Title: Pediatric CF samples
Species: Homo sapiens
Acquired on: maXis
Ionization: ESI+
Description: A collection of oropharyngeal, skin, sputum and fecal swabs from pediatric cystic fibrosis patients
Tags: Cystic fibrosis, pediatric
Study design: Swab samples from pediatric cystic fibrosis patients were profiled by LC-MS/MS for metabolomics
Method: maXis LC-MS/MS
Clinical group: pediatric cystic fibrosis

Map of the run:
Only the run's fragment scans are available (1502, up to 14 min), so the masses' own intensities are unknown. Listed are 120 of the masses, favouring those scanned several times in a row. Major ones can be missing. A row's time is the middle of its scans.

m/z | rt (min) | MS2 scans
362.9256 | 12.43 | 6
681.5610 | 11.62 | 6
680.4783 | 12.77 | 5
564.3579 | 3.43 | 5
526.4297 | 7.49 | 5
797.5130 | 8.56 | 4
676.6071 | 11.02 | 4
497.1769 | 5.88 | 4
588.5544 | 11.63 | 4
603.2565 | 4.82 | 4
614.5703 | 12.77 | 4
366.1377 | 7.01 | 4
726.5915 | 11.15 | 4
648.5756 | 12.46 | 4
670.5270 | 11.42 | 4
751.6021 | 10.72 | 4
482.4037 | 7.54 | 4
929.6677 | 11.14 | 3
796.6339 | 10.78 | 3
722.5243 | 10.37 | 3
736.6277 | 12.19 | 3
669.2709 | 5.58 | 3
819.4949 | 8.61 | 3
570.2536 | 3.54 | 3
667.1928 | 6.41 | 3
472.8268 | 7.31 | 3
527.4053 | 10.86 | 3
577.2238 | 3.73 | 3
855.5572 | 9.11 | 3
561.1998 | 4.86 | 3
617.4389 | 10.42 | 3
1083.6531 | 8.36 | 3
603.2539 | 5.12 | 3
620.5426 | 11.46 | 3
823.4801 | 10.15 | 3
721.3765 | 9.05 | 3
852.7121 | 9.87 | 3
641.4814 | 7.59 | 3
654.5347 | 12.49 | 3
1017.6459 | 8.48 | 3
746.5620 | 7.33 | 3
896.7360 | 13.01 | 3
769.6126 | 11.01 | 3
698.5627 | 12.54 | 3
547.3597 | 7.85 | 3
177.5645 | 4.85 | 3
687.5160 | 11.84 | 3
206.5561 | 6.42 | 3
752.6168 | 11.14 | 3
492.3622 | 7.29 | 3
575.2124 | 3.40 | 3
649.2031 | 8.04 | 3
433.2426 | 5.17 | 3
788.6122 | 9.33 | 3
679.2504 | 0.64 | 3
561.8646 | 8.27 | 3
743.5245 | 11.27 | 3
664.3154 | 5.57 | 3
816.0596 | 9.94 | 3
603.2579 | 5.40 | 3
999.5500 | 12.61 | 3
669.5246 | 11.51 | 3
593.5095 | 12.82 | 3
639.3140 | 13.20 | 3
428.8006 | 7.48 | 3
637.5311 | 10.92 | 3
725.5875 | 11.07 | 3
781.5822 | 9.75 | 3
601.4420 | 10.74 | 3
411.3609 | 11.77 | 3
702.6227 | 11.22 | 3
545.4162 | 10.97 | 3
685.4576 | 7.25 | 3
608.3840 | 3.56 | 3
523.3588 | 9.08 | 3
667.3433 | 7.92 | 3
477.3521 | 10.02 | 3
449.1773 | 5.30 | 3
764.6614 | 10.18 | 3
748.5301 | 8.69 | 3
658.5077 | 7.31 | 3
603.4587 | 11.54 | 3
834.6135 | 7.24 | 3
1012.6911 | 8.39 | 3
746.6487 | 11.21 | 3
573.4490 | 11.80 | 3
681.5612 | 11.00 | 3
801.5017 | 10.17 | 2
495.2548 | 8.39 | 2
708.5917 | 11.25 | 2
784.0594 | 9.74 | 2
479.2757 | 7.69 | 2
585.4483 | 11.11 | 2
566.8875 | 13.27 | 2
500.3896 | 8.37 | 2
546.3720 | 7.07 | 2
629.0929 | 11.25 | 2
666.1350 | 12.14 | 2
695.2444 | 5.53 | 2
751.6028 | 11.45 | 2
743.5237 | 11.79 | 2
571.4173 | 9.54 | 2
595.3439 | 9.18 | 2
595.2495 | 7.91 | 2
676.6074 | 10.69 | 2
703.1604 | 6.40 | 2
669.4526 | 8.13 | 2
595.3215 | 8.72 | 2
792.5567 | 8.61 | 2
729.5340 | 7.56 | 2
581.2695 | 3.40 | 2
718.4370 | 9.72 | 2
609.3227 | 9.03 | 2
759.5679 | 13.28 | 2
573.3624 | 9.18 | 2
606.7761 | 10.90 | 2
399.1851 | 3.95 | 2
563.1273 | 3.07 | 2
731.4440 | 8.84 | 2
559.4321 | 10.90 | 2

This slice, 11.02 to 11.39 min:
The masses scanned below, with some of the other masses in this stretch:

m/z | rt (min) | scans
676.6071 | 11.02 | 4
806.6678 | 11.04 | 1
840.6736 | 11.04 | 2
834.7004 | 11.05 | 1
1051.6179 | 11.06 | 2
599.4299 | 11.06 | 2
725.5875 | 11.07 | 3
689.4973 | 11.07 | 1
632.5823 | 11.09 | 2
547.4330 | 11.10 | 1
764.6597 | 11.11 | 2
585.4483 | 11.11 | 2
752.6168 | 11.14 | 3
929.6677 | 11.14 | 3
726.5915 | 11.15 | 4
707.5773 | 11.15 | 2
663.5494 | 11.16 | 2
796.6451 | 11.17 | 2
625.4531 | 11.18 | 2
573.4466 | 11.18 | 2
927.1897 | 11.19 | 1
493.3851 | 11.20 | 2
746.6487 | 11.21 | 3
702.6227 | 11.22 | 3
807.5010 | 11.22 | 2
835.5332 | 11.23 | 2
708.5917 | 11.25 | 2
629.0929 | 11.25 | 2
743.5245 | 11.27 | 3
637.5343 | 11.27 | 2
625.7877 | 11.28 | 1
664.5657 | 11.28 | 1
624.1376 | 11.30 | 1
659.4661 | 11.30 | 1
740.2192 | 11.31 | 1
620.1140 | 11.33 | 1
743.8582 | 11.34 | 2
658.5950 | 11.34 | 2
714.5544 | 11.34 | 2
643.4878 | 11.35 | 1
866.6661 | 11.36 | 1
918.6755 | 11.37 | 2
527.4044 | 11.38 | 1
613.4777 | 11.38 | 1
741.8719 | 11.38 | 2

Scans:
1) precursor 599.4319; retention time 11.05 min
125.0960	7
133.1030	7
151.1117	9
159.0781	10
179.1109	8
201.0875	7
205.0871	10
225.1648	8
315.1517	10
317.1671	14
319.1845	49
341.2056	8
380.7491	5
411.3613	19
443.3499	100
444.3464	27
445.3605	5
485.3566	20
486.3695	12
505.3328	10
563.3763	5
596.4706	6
Low-mass fragments fit 151.1117 C10H15O+, 125.0960 C8H13O+.

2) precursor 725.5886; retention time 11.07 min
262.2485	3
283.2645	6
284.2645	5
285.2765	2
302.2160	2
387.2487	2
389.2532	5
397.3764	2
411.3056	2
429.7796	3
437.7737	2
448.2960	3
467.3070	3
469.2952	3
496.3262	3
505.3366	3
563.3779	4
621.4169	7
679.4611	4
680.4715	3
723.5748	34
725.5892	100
Tentative composition C41H82NaO8+. Another ion of the same compound would help confirm this.

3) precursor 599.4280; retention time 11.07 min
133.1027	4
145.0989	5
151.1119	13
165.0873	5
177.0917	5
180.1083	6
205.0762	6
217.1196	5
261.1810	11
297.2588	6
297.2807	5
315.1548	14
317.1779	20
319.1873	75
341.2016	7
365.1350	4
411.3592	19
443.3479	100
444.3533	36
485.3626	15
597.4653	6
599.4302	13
Tentative composition C37H59O6+. This scan alone may not settle the call.

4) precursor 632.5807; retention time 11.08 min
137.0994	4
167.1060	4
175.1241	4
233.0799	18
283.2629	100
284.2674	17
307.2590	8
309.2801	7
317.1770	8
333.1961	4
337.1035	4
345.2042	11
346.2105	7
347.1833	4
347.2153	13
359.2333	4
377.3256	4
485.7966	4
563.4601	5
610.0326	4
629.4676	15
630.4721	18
Tentatively CCCCCCCCCCCCCCCC(=O)OCCOCCOCCOCCOCCCCCCCCCCCCC or a related isomer (C37H74O6, [M+NH4]+). Likely class: Fatty Acyls. This scan alone may not settle the call.
Peak formulas, by exact mass:
  m/z 283.2629 C18H35O2+
  m/z 377.3256 C21H45O5+
Possible structures for C37H74O6 [M+NH4]+ (probability):
  36% CCCCCCCCCCCCCCCC(=O)OCCOCCOCCOCCOCCCCCCCCCCCCC
  64% none of these

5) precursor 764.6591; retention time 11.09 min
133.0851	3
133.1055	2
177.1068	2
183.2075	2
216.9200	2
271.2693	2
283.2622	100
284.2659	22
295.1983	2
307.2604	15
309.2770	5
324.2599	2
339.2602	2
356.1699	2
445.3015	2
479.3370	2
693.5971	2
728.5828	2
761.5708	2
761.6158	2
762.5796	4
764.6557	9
Tentative composition C43H90NO9+.
Peak formulas, by exact mass:
  m/z 283.2622 C18H35O2+
  m/z 309.2770 C20H37O2+
  m/z 764.6557 C43H90NO9+ precursor
Possible structures for C43H86O9 [M+NH4]+ (probability):
  48% CCCCCCCCCCCCCCCC(=O)OCCOCCOCCOCCOCCOCCOCCOCCCCCCCCCCCCC
  52% none of these

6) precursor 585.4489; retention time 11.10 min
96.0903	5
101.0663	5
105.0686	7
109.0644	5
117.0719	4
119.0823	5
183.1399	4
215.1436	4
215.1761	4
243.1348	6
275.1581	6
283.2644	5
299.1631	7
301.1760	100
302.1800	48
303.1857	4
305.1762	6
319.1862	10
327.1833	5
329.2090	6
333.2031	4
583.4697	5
Tentative composition C37H61O5+. This scan alone may not settle the call. Some main peaks are unassigned, so the spectrum may be mixed.

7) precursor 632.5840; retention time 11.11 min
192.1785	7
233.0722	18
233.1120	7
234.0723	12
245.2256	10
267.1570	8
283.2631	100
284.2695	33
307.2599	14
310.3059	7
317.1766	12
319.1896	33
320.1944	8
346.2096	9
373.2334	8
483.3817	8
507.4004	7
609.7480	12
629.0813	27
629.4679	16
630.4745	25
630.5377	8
Ion formula C37H78NO6+; adduct and structure open. This scan alone may not settle the call.

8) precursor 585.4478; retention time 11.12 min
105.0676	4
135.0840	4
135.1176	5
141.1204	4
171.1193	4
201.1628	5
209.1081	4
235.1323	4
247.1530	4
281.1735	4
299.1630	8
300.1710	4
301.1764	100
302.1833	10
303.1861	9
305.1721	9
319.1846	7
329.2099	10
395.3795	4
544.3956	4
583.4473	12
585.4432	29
Tentative composition C37H61O5+. This scan alone may not settle the call. Some main peaks are unassigned, so the spectrum may be mixed.

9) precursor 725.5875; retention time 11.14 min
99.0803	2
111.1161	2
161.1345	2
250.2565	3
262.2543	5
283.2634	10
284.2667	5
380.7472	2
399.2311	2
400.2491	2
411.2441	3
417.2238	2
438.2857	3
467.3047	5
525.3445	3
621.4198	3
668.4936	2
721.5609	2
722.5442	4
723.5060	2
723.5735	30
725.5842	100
Tentative composition C41H82NaO8+. Another ion of the same compound would help confirm this.

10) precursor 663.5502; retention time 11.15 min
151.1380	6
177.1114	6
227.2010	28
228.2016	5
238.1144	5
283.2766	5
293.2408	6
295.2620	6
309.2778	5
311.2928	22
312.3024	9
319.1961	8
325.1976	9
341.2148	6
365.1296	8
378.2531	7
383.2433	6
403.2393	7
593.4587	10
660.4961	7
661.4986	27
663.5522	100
Tentative composition C41H75O6+. This scan alone may not settle the call.

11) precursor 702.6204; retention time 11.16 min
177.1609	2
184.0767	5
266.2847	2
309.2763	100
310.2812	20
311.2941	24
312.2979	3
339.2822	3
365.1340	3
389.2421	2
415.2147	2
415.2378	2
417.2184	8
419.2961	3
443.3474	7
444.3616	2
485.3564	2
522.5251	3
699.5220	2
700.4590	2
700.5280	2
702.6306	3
Tentative composition C41H84NO7+.
Peak formulas, by exact mass:
  m/z 309.2763 C20H37O2+
  m/z 311.2941 C20H39O2+
  m/z 702.6306 C41H84NO7+ precursor

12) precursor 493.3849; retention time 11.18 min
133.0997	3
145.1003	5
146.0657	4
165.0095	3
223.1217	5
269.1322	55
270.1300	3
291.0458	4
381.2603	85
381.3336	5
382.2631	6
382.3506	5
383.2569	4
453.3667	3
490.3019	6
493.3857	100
Likely formula C28H54O5 ([M+Na]+, ion C28H54NaO5+). This scan alone may not settle the call.
Peak formulas, by exact mass:
  m/z 145.1003 C11H13+
  m/z 381.2603 C20H38NaO5+
  m/z 493.3857 C28H54NaO5+ precursor

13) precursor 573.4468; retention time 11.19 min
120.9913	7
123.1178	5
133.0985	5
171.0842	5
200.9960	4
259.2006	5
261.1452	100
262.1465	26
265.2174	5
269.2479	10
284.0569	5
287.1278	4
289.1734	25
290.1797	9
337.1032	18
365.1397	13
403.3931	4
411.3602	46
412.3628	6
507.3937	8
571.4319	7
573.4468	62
Ion formula C36H61O5+; adduct and structure open. This scan alone may not settle the call. Some main peaks are unassigned, so the spectrum may be mixed.

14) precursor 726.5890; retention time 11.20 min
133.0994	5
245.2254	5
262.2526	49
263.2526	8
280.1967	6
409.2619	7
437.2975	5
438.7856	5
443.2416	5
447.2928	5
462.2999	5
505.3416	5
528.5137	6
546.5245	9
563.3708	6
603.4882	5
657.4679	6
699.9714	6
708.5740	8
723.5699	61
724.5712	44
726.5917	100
Ion formula C42H80NO8+; adduct and structure open. This scan alone may not settle the call.

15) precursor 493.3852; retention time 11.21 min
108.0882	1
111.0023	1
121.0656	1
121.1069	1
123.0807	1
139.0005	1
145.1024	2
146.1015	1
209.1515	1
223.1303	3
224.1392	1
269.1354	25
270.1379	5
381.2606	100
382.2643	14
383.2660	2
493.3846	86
Likely formula C28H54O5 ([M+Na]+, ion C28H54NaO5+).
Peak formulas, by exact mass:
  m/z 269.1354 C12H22NaO5+
  m/z 381.2606 C20H38NaO5+
  m/z 493.3846 C28H54NaO5+ precursor
Possible structures for C28H54O5 [M+Na]+ (probability):
  21% 2-ethylhexyl 6-[6-(2-ethylhexoxy)-6-oxohexoxy]hexanoate, CCCCC(CC)COC(=O)CCCCCOCCCCCC(=O)OCC(CC)CCCC
  3% CCCCC(CC)COC(=O)CC(OCC(CC)CCCC)C(=O)OCC(CC)CCCC (in silico)
  76% none of these

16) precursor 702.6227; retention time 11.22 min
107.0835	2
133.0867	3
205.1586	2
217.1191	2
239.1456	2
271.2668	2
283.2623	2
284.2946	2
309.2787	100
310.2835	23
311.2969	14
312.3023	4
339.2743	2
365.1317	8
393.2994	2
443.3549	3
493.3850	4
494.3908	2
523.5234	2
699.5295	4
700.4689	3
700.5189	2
Tentative composition C41H84NO7+.
Peak formulas, by exact mass:
  m/z 309.2787 C20H37O2+

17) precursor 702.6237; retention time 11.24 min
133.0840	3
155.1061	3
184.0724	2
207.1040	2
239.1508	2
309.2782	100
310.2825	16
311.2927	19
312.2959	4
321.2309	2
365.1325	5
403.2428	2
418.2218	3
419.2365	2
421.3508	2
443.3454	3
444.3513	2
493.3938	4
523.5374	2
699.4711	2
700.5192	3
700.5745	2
Tentative composition C41H84NO7+.
Peak formulas, by exact mass:
  m/z 309.2782 C20H37O2+
  m/z 311.2927 C20H39O2+

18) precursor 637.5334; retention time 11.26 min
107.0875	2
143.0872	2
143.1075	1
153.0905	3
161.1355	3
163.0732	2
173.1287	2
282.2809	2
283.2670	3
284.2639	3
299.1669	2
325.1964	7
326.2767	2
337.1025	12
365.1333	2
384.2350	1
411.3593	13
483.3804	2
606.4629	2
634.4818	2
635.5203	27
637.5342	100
Tentative composition C37H74NaO6+. Another ion of the same compound would help confirm this.

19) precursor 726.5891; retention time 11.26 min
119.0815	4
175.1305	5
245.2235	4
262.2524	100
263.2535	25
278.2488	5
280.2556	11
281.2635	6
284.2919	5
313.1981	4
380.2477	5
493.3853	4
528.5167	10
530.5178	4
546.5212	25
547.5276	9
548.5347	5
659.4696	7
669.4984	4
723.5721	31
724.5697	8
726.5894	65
Tentatively the lipid HexCer 36:2;O2 (C42H79NO8, [M+H]+).
Peak formulas, by exact mass:
  m/z 262.2524 C18H32N+
  m/z 493.3853 C30H53O5+
  m/z 546.5212 C36H68NO2+
  m/z 726.5894 C42H80NO8+ precursor

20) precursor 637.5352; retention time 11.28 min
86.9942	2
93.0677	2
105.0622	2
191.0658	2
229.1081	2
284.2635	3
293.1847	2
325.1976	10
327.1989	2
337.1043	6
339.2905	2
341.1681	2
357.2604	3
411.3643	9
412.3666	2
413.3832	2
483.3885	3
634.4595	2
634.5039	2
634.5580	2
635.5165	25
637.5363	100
Tentative composition C39H73O6+. This scan alone may not settle the call.

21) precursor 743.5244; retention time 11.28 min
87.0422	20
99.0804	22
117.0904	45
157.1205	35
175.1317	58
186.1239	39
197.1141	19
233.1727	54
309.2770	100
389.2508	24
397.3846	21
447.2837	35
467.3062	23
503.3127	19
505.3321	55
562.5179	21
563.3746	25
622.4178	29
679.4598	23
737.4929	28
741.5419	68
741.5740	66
Low-mass fragments fit 99.0804 C6H11O+.

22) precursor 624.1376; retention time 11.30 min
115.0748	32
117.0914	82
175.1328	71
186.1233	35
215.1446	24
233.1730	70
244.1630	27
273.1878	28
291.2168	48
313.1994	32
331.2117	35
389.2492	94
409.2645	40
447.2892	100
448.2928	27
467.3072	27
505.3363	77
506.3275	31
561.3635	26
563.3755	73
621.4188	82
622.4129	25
Low-mass fragments fit 117.0914 C6H13O2+.

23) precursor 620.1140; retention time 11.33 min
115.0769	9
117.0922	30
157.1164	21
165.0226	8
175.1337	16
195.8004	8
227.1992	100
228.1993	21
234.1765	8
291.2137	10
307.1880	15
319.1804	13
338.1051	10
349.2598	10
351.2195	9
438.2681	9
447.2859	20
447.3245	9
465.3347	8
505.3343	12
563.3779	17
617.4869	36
No confident match or formula.

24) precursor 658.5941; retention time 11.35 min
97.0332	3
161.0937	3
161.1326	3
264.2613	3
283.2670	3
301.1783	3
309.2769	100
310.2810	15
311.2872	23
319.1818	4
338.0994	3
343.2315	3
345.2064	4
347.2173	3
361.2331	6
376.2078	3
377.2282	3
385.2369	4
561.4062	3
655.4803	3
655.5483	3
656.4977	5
Tentative composition C39H80NO6+.
Peak formulas, by exact mass:
  m/z 309.2769 C20H37O2+
Possible structures for C39H76O6 [M+NH4]+ (probability):
  15% CCCCCCCCC=CCCCCCCCC(=O)OCCOCCOCCOCCOCCCCCCCCCCCCC (in silico)
  85% none of these

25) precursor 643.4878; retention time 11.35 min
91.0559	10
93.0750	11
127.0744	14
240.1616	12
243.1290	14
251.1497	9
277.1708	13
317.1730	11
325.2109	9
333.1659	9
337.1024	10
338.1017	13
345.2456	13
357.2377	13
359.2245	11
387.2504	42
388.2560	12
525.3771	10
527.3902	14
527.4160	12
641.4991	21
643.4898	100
Tentative composition C38H68NaO6+. This scan alone may not settle the call.

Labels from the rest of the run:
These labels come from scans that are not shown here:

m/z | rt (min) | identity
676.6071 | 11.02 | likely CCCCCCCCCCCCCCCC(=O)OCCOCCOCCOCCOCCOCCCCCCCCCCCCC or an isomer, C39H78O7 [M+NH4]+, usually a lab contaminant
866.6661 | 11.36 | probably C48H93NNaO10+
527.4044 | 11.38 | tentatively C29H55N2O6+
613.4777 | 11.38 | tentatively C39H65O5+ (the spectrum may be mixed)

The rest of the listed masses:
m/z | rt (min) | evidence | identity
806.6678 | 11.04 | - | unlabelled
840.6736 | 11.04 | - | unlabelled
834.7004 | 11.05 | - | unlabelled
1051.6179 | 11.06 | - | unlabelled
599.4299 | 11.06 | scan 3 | tentatively C37H59O6+
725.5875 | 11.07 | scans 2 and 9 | tentatively C41H82NaO8+
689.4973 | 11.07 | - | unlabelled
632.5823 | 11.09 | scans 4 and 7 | tentatively CCCCCCCCCCCCCCCC(=O)OCCOCCOCCOCCOCCCCCCCCCCCCC or an isomer, C37H74O6 [M+NH4]+, usually a lab contaminant
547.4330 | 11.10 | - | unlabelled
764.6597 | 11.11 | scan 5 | tentatively C43H90NO9+
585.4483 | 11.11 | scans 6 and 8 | tentatively C37H61O5+ (the spectrum may be mixed)
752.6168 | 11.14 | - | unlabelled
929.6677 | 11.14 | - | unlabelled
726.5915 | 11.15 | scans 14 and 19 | tentatively HexCer 36:2;O2, C42H79NO8 [M+H]+
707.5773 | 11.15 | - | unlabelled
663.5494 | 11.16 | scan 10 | tentatively C41H75O6+
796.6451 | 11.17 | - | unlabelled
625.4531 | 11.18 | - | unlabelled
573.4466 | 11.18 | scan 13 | probably C36H61O5+ (the spectrum may be mixed)
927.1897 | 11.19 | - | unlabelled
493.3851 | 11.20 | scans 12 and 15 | probably C28H54O5 [M+Na]+
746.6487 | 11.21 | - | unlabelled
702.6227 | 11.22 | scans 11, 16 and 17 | tentatively C41H84NO7+
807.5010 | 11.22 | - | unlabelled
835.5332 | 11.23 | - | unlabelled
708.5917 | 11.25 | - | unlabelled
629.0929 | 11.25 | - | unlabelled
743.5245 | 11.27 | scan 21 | unlabelled
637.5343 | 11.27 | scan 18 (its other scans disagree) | tentatively C37H74NaO6+
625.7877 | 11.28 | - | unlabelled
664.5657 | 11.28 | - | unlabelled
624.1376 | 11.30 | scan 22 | unlabelled
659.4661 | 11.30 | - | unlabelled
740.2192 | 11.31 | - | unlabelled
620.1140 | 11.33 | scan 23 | unlabelled
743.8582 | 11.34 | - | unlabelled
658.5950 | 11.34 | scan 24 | tentatively C39H80NO6+
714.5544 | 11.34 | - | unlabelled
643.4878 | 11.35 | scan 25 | tentatively C38H68NaO6+
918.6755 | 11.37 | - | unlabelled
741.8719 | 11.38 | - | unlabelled